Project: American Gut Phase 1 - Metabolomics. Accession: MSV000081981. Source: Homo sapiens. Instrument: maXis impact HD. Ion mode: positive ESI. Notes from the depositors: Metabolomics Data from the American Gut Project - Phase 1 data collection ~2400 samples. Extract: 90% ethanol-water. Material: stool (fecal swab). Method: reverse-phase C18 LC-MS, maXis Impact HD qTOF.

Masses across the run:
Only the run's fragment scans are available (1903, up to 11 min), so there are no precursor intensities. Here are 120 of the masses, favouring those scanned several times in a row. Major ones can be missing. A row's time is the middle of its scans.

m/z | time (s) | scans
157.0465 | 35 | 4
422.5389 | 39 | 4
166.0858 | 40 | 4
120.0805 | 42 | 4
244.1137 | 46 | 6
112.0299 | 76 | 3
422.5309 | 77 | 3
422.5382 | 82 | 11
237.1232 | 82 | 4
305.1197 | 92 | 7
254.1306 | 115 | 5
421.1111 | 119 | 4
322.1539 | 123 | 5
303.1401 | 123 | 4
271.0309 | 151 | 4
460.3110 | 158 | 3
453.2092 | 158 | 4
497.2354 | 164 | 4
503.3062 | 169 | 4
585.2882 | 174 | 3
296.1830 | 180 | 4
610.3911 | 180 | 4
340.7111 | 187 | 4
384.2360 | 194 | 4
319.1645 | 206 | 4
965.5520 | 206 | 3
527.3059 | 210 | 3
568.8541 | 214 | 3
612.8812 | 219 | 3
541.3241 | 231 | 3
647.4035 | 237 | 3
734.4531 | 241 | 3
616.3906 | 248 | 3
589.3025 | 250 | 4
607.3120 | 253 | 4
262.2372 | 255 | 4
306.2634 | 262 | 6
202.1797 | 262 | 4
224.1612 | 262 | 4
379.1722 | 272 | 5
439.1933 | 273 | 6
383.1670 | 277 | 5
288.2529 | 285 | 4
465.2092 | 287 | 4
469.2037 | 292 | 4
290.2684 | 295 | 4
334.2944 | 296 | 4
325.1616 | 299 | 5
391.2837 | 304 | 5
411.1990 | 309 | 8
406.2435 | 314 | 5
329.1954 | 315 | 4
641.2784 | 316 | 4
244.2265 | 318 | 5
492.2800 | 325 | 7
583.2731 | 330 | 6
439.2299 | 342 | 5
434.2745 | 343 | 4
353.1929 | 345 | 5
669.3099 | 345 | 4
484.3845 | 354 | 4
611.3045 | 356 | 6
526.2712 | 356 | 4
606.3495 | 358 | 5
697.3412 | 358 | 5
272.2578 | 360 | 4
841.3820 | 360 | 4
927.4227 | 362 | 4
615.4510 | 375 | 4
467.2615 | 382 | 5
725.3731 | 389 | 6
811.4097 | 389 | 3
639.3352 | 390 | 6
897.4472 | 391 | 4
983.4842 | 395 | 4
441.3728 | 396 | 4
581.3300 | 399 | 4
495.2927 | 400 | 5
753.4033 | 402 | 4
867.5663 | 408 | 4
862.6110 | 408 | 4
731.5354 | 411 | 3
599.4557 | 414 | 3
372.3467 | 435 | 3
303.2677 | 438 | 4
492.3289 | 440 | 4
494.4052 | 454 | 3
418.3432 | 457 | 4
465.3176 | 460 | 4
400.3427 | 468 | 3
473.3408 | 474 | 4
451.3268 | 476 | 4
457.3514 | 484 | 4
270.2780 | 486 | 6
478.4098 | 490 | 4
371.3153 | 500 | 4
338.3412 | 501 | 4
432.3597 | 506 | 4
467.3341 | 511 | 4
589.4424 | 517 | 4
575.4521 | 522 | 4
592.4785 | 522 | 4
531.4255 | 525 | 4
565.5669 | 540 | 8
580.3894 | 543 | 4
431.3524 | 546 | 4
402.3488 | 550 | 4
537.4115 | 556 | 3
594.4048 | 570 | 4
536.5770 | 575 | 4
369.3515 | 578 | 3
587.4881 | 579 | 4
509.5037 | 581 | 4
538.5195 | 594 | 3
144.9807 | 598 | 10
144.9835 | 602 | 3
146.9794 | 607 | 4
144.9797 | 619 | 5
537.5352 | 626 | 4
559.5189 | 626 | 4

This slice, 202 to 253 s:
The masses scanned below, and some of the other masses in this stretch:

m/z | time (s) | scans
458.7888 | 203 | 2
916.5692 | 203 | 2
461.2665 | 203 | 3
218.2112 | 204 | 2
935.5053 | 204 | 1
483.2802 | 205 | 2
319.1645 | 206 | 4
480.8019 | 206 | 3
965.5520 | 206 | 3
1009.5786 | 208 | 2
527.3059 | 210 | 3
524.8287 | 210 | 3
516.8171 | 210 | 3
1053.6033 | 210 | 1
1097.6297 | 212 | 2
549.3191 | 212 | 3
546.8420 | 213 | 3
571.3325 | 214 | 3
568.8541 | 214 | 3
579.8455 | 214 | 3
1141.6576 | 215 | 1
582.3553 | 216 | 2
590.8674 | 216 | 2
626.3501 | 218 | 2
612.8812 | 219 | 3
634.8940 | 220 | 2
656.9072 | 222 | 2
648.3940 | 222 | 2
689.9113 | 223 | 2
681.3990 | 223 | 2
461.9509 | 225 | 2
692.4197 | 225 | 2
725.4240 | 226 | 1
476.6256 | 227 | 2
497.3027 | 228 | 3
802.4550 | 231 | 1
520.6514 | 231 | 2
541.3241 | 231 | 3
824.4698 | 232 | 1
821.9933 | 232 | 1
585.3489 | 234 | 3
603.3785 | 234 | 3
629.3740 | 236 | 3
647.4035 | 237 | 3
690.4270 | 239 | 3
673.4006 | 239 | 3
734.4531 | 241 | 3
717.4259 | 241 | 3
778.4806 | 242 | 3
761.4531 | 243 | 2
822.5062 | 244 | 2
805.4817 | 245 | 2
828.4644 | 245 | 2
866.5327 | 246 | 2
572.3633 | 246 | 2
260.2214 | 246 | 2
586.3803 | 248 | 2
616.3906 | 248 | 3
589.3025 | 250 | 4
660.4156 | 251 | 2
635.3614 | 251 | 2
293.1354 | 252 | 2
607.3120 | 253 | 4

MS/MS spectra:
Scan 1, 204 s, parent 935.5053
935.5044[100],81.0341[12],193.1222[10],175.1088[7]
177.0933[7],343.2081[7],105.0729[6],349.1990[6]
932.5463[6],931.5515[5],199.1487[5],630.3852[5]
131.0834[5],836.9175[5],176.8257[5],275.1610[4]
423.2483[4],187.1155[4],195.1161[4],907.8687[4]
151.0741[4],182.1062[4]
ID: Best ion formula, uncertain: C40H80NaO22+. This ion alone may not settle the call.

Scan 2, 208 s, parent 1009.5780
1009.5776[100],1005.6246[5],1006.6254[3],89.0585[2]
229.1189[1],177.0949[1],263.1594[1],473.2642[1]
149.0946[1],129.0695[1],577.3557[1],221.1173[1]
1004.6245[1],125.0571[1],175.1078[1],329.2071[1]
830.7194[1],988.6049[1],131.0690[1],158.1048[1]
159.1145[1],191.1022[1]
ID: Best ion formula, uncertain: C44H90NaO23+. This ion alone may not settle the call.

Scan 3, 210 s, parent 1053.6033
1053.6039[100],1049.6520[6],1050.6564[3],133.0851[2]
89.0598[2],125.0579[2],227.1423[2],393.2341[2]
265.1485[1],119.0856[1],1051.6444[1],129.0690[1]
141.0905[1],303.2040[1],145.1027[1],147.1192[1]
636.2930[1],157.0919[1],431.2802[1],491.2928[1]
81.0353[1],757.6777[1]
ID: Best ion formula, uncertain: C48H93O24+. This ion alone may not settle the call.

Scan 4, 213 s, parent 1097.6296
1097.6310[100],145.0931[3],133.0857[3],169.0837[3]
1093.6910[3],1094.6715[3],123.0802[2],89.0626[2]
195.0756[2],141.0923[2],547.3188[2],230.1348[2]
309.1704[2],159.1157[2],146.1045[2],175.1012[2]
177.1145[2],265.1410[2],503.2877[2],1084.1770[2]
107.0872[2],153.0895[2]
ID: Best ion formula, uncertain: C48H98NaO25+. This ion alone may not settle the call.

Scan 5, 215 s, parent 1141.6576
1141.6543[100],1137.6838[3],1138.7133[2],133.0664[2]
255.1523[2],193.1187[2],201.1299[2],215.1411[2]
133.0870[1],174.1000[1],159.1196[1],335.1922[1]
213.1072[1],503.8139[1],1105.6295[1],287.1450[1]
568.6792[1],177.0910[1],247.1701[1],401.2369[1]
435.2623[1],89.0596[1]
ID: Best ion formula, uncertain: C52H101O26+. This ion alone may not settle the call.

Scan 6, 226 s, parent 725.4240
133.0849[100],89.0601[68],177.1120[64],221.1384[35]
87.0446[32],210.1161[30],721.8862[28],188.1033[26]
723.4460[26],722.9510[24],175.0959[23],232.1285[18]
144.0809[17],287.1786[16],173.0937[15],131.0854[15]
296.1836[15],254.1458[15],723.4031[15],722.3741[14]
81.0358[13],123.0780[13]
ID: Fragments with one fitting formula: 144.0809 C10H10N+, 131.0854 C10H11+, 89.0601 C4H9O2+, 87.0446 C4H7O2+. Possible markers: 89.0601 (polyethylene glycol unit).

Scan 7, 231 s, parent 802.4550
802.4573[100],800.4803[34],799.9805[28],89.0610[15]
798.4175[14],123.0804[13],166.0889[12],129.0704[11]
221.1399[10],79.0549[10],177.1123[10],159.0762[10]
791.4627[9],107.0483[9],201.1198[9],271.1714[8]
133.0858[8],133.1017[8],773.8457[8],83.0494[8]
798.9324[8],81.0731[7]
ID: Fragments with one fitting formula: 133.1017 C10H13+, 133.0858 C6H13O3+, 129.0704 C10H9+, 123.0804 C8H11O+, 83.0494 C5H7O+, 79.0549 C6H7+. Possible markers: 133.0858 (polyethylene glycol unit).

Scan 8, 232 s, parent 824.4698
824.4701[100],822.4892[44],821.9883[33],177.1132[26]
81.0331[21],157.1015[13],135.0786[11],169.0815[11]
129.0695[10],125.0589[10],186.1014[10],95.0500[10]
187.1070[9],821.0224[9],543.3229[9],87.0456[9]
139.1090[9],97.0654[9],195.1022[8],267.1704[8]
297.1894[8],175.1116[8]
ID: Fragments with one fitting formula: 157.1015 C12H13+, 129.0695 C10H9+, 97.0654 C6H9O+.

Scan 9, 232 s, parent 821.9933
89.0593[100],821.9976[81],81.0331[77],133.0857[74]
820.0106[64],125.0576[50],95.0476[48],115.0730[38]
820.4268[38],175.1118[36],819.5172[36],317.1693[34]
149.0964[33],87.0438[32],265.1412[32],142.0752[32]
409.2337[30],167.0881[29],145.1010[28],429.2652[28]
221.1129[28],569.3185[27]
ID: Fragments with one fitting formula: 149.0964 C10H13O+, 145.1010 C11H13+, 89.0593 C4H9O2+, 87.0438 C4H7O2+. Possible markers: 89.0593 (polyethylene glycol unit).

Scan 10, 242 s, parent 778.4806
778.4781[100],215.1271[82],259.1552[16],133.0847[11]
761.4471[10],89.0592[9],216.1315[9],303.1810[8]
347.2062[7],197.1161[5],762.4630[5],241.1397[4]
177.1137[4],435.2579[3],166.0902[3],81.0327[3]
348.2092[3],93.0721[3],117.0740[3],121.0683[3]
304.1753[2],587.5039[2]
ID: Likely formula C35H68O17 ([M+NH4]+, ion C35H72NO17+). This scan alone may not settle the call. Confidence 0.88.
Chance of each structure for C35H68O17 [M+NH4]+: 17% O=C(O)CCCCCCCC(=O)OCCOCCOCCOCCOCCOCCOCCOCCOCCOCCOCCOCCOCCO (in silico); 83% something else
Peak assignments: 89.0592 C4H9O2+; 133.0847 C6H13O3+; 197.1161 C11H17O3+; 215.1271 C11H19O4+; 259.1552 C16H21NO2+•; 303.1810 C15H27O6+; 347.2062 C17H31O7+; 761.4471 C35H69O17+ (NH3 lost); 778.4781 C35H72NO17+ precursor

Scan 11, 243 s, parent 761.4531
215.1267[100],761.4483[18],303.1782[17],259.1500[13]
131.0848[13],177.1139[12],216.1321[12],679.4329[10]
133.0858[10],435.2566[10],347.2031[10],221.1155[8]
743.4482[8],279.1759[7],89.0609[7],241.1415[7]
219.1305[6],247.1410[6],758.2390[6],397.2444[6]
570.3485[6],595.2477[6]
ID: Comes out with scan 10, and the two masses fit one molecule, C35H68O17, as [M+NH4]+ there and [M+H]+ here. So this ion is probably C35H69O17+.
Chance of each structure for C35H68O17 [M+H]+: 15% O=C(O)CCCCCCCC(=O)OCCOCCOCCOCCOCCOCCOCCOCCOCCOCCOCCOCCOCCO (in silico); 85% something else
Peak assignments: 131.0848 C10H11+; 133.0858 C6H13O3+; 215.1267 C11H19O4+; 221.1155 C13H17O3+; 241.1415 C13H21O4+; 303.1782 C15H27O6+; 397.2444 C18H37O9+; 435.2566 C21H39O9+; 761.4483 C35H69O17+ precursor

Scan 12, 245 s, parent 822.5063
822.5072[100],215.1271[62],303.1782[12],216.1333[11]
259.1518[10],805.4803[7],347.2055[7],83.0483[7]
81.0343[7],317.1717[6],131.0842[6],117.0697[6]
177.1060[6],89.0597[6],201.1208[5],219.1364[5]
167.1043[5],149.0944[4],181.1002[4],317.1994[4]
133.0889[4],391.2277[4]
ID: Likely formula C37H72O18 ([M+NH4]+, ion C37H76NO18+). This scan alone may not settle the call. Confidence 0.86.
Chance of each structure for C37H72O18 [M+NH4]+: 16% O=C(O)CCCCCCCC(=O)OCCOCCOCCOCCOCCOCCOCCOCCOCCOCCOCCOCCOCCOCCO (in silico); 84% something else
Peak assignments: 81.0343 C5H5O+; 83.0483 C5H7O+; 89.0597 C4H9O2+; 117.0697 C9H9+; 181.1002 C14H13+; 215.1271 C11H19O4+; 219.1364 C14H19O2+; 259.1518 C13H23O5+; 303.1782 C15H27O6+; 347.2055 C17H31O7+; 391.2277 C26H31O3+; 805.4803 C37H73O18+ (NH3 lost); 822.5072 C37H76NO18+ precursor

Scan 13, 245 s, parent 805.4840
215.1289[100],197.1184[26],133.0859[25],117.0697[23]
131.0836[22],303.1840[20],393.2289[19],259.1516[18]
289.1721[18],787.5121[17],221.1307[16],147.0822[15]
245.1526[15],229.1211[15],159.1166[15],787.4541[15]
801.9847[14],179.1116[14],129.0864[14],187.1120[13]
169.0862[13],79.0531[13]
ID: Elutes with scan 12, and together they fit one molecule, C37H72O18, as [M+NH4]+ there and [M+H]+ here. Without that clue: Best ion formula, uncertain: C48H69O10+. This scan alone may not settle the call.

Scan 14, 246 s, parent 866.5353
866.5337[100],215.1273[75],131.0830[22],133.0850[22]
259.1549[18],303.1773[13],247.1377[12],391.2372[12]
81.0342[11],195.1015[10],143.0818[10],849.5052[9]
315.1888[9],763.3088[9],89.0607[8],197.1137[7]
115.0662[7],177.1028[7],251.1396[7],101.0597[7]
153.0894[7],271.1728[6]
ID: Likely formula C39H76O19 ([M+NH4]+, ion C39H80NO19+). This scan alone may not settle the call. Confidence 0.83.
Chance of each structure for C39H76O19 [M+NH4]+: 17% O=C(O)CCCCCCCC(=O)OCCOCCOCCOCCOCCOCCOCCOCCOCCOCCOCCOCCOCCOCCOCCO (in silico); 83% something else
Peak assignments: 81.0342 C5H5O+; 101.0597 C5H9O2+; 133.0850 C6H13O3+; 195.1015 C11H15O3+; 215.1273 C11H19O4+; 259.1549 C13H23O5+; 849.5052 C39H77O19+ (NH3 lost); 866.5337 C39H80NO19+ precursor

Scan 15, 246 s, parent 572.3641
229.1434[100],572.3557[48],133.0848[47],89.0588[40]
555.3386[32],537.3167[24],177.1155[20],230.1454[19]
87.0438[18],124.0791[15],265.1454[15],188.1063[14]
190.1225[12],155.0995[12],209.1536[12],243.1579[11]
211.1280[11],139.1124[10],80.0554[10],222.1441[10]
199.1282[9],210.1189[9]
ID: Best ion formula, uncertain: C26H54NO12+. Confidence 0.59.
Peak assignments: 87.0438 C4H7O2+; 89.0588 C4H9O2+; 133.0848 C6H13O3+; 177.1155 C11H15NO+•; 188.1063 C12H14NO+; 190.1225 C12H16NO+; 209.1536 C13H21O2+; 229.1434 C12H21O4+; 243.1579 C13H23O4+; 265.1454 C18H19NO+•; 555.3386 C26H51O12+ (NH3 lost)

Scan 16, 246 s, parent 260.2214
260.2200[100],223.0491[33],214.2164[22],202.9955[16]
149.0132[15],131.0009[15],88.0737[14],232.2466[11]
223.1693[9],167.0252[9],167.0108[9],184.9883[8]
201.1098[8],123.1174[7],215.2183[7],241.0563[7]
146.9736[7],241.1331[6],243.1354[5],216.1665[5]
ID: Composition C14H30NO3+; not identified further. This scan alone may not settle the call.

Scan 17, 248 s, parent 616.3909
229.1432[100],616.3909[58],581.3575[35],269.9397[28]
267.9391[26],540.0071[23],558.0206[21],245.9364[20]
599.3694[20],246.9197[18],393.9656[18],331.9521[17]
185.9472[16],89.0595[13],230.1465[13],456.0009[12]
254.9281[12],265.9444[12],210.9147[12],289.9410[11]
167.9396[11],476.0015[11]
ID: Best ion formula, uncertain: C28H58NO13+. This scan alone may not settle the call. Some main peaks are unassigned, so the spectrum may be mixed.

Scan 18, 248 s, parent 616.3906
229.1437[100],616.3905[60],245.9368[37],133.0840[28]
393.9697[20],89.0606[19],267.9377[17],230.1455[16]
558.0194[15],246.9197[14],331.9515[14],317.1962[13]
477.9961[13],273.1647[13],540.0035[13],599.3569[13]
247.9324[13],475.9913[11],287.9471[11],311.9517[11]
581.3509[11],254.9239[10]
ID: Best ion formula, uncertain: C28H58NO13+. This scan alone may not settle the call.

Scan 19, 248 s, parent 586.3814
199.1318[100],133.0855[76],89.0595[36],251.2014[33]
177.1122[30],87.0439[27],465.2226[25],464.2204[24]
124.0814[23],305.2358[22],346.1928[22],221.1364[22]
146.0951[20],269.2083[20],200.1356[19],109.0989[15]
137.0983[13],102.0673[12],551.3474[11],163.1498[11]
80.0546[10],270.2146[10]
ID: Best ion formula, uncertain: C27H56NO12+. This scan alone may not settle the call. Confidence 0.73.
Peak assignments: 87.0439 C4H7O2+; 89.0595 C4H9O2+; 133.0855 C6H13O3+; 177.1122 C8H17O4+; 199.1318 C11H19O3+; 251.2014 C16H27O2+; 305.2358 C19H31NO2+•

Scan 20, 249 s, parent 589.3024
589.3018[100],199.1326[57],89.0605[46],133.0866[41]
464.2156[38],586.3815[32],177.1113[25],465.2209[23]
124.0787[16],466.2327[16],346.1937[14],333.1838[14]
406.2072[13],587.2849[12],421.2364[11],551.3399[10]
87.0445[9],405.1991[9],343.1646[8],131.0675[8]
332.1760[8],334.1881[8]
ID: Likely formula C33H40N4O6 ([M+H]+, ion C33H41N4O6+). This scan alone may not settle the call. Confidence 0.77.
Chance of each structure for C33H40N4O6 [M+H]+: 27% C=CC1=C(C)C(CC2=NC(=Cc3[nH]c(CC4NC(=O)C(C)=C4CC)c(C)c3CCC(=O)O)C(CCC(=O)O)=C2C)NC1=O; 3% CCC1=C(C)C(C=c2[nH]c(=Cc3[nH]c(CC4NC(=O)C(C)=C4CC)c(C)c3CCC(=O)O)c(CCC(=O)O)c2C)=NC1=O; 3% CCC1=C(C)C(=O)N=C1C=c1[nH]c(=Cc2[nH]c(CC3NC(=O)C(CC)=C3C)c(C)c2CCC(=O)O)c(CCC(=O)O)c1C; 67% something else
Peak assignments: 87.0445 C4H7O2+; 199.1326 C11H19O3+; 332.1760 C21H22N3O+; 333.1838 C23H25O2+; 334.1881 C18H26N2O4+•; 343.1646 C19H23N2O4+; 346.1937 C24H26O2+•; 405.1991 C21H29N2O6+; 406.2072 C21H30N2O6+•; 464.2156 C26H30N3O5+; 466.2327 C26H32N3O5+; 589.3018 C33H41N4O6+ precursor

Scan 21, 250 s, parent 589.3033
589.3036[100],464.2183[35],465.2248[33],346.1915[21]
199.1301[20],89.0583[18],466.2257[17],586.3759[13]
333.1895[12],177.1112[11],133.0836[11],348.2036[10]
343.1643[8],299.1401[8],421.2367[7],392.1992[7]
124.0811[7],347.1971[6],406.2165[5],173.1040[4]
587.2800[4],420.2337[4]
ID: Best ion formula, uncertain: C33H41N4O6+. Confidence 0.55.
Peak assignments: 299.1401 C17H19N2O3+; 333.1895 C17H25N4O3+; 343.1643 C19H23N2O4+; 346.1915 C22H24N3O+; 348.2036 C19H28N2O4+•; 392.1992 C28H26NO+; 406.2165 C29H28NO+; 420.2337 C30H30NO+; 465.2248 C28H33O6+; 466.2257 C30H30N2O3+•; 589.3036 C33H41N4O6+ precursor

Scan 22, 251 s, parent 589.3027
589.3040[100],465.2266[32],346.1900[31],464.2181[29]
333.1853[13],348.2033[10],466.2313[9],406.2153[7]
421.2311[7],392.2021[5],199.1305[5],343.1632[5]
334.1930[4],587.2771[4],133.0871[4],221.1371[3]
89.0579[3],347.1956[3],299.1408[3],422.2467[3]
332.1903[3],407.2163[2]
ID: Likely formula C33H40N4O6 ([M+H]+, ion C33H41N4O6+). Confidence 0.82. Class: Tetrapyrroles and derivatives.
Chance of each structure for C33H40N4O6 [M+H]+: 13% CC=C1C(=CC2=NC(=Cc3[nH]c(CC4NC(=O)C(CC)=C4C)c(C)c3CCC(=O)O)C(CCC(=O)O)=C2C)NC(=O)C1C (in silico); 87% something else
Peak assignments: 333.1853 C23H25O2+; 334.1930 C23H26O2+•; 343.1632 C19H23N2O4+; 346.1900 C22H24N3O+; 348.2033 C19H28N2O4+•; 392.2021 C28H26NO+; 406.2153 C29H28NO+; 421.2311 C22H33N2O6+; 422.2467 C30H32NO+; 465.2266 C28H33O6+; 589.3040 C33H41N4O6+ precursor

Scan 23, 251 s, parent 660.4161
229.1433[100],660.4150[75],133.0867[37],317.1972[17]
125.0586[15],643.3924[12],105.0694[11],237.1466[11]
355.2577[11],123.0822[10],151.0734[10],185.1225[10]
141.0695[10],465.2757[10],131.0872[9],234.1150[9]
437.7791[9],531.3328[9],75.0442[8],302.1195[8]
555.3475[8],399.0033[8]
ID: Likely formula C30H58O14 ([M+NH4]+, ion C30H62NO14+). This scan alone may not settle the call. Confidence 0.83.
Chance of each structure for C30H58O14 [M+NH4]+: 9% O=C(CCCCCCCCC(=O)OCCOCCOCCOCCOCCO)OCCOCCOCCOCCOCCO (in silico); 4% O=C(O)CCCCCCCCC(=O)OCCOCCOCCOCCOCCOCCOCCOCCOCCOCCO (in silico); 87% something else
Peak assignments: 75.0442 C3H7O2+; 105.0694 C8H9+; 125.0586 C7H9O2+; 141.0695 C11H9+; 229.1433 C12H21O4+; 237.1466 C14H21O3+; 317.1972 C19H27NO3+•; 643.3924 C30H59O14+ (NH3 lost); 660.4150 C30H62NO14+ precursor

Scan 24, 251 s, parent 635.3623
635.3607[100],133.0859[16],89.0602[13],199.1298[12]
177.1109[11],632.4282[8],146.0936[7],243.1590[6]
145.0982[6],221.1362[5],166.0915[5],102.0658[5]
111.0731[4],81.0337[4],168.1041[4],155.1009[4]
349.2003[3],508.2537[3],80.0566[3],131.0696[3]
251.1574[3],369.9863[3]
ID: Best ion formula, uncertain: C29H56NaO13+. This ion alone may not settle the call.

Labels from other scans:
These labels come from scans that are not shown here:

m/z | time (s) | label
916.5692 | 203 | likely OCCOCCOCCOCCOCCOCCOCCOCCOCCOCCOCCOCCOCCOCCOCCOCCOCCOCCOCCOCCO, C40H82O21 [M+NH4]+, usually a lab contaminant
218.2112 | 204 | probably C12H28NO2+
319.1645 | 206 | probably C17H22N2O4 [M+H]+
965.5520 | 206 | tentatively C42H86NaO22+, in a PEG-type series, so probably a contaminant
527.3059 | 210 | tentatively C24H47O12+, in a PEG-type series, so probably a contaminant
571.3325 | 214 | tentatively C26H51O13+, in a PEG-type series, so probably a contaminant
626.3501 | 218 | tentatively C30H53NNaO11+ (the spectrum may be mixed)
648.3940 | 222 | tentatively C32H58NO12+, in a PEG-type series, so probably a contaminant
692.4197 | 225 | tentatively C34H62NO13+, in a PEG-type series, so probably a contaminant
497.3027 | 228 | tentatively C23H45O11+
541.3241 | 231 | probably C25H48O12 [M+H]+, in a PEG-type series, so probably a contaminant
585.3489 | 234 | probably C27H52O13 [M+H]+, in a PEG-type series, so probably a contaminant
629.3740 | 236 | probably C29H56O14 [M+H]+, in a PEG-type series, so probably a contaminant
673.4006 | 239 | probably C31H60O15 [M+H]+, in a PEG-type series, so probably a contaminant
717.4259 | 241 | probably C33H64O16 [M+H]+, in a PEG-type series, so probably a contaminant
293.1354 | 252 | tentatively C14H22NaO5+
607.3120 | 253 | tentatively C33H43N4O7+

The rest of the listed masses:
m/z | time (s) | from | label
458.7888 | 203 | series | likely an ethoxylated polymer, one of a series 44.026 Da apart in neutral mass
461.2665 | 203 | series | likely an ethoxylated polymer, one of a series 44.026 Da apart in neutral mass
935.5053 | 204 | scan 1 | tentatively C40H80NaO22+
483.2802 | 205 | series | likely an ethoxylated polymer, one of a series 44.026 Da apart in neutral mass
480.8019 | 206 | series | likely an ethoxylated polymer, one of a series 44.026 Da apart in neutral mass
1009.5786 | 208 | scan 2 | tentatively C44H90NaO23+, in a PEG-type series, so probably a contaminant
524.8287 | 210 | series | likely an ethoxylated polymer, one of a series 44.026 Da apart in neutral mass
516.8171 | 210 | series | likely an ethoxylated polymer, one of a series 44.026 Da apart in neutral mass
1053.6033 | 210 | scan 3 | tentatively C48H93O24+, in a PEG-type series, so probably a contaminant
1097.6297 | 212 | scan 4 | tentatively C48H98NaO25+, in a PEG-type series, so probably a contaminant
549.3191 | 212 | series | likely an ethoxylated polymer, one of a series 44.026 Da apart in neutral mass
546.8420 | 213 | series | likely an ethoxylated polymer, one of a series 44.026 Da apart in neutral mass
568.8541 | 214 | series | likely an ethoxylated polymer, one of a series 44.026 Da apart in neutral mass
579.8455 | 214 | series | likely an ethoxylated polymer, one of a series 44.026 Da apart in neutral mass
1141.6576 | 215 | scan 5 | tentatively C52H101O26+, in a PEG-type series, so probably a contaminant
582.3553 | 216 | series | likely an ethoxylated polymer, one of a series 44.026 Da apart in neutral mass
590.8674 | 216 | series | likely an ethoxylated polymer, one of a series 44.026 Da apart in neutral mass
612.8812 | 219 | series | likely an ethoxylated polymer, one of a series 44.026 Da apart in neutral mass
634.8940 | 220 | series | likely an ethoxylated polymer, one of a series 44.026 Da apart in neutral mass
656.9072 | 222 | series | likely an ethoxylated polymer, one of a series 44.026 Da apart in neutral mass
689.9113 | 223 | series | likely an ethoxylated polymer, one of a series 44.026 Da apart in neutral mass
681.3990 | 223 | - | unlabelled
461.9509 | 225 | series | likely an ethoxylated polymer, one of a series 44.026 Da apart in neutral mass
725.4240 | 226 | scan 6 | unlabelled
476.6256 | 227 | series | likely an ethoxylated polymer, one of a series 44.026 Da apart in neutral mass
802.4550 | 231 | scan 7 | unlabelled
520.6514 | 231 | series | likely an ethoxylated polymer, one of a series 44.026 Da apart in neutral mass
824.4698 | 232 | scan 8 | unlabelled
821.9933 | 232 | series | likely an ethoxylated polymer, one of a series 44.026 Da apart in neutral mass
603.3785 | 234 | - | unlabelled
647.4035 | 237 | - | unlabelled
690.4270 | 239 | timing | probably [M+NH4]+ of the molecule that gives 673.4006 (C31H60O15), in a PEG-type series, so probably a contaminant
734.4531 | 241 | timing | probably [M+NH4]+ of the molecule that gives 717.4259 (C33H64O16), in a PEG-type series, so probably a contaminant
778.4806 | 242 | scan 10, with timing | probably [M+NH4]+ of the molecule that gives 761.4531 (C35H68O17), in a PEG-type series, so probably a contaminant
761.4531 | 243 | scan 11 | probably C35H68O17 [M+H]+, in a PEG-type series, so probably a contaminant
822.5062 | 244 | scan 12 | probably C37H72O18 [M+NH4]+, in a PEG-type series, so probably a contaminant
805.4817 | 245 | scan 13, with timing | tentatively C48H69O10+, though it may just be [M+H]+ of the molecule that gives 822.5062 (C37H72O18)
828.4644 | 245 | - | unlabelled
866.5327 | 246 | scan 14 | probably C39H76O19 [M+NH4]+, in a PEG-type series, so probably a contaminant
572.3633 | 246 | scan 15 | tentatively C26H54NO12+, in a PEG-type series, so probably a contaminant
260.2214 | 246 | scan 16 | probably C14H30NO3+
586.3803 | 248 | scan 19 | tentatively C27H56NO12+
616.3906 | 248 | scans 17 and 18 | tentatively C28H58NO13+ (the spectrum may be mixed), in a PEG-type series, so probably a contaminant
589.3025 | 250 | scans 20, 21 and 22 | probably C33H40N4O6 [M+H]+
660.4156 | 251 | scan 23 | probably C30H58O14 [M+NH4]+, in a PEG-type series, so probably a contaminant
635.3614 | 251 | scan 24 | tentatively C29H56NaO13+

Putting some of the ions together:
- At 239 s, 2 masses probably come from one molecule, C31H60O15, in a PEG-type series, so probably a contaminant: 673.4006 [M+H]+ and 690.4270 [M+NH4]+.
- At 241 s, 2 masses probably come from one molecule, C33H64O16, in a PEG-type series, so probably a contaminant: 717.4259 [M+H]+ and 734.4531 [M+NH4]+.
- At 243 s, 2 masses probably come from one molecule, C35H68O17, in a PEG-type series, so probably a contaminant: 761.4531 [M+H]+ and 778.4806 [M+NH4]+.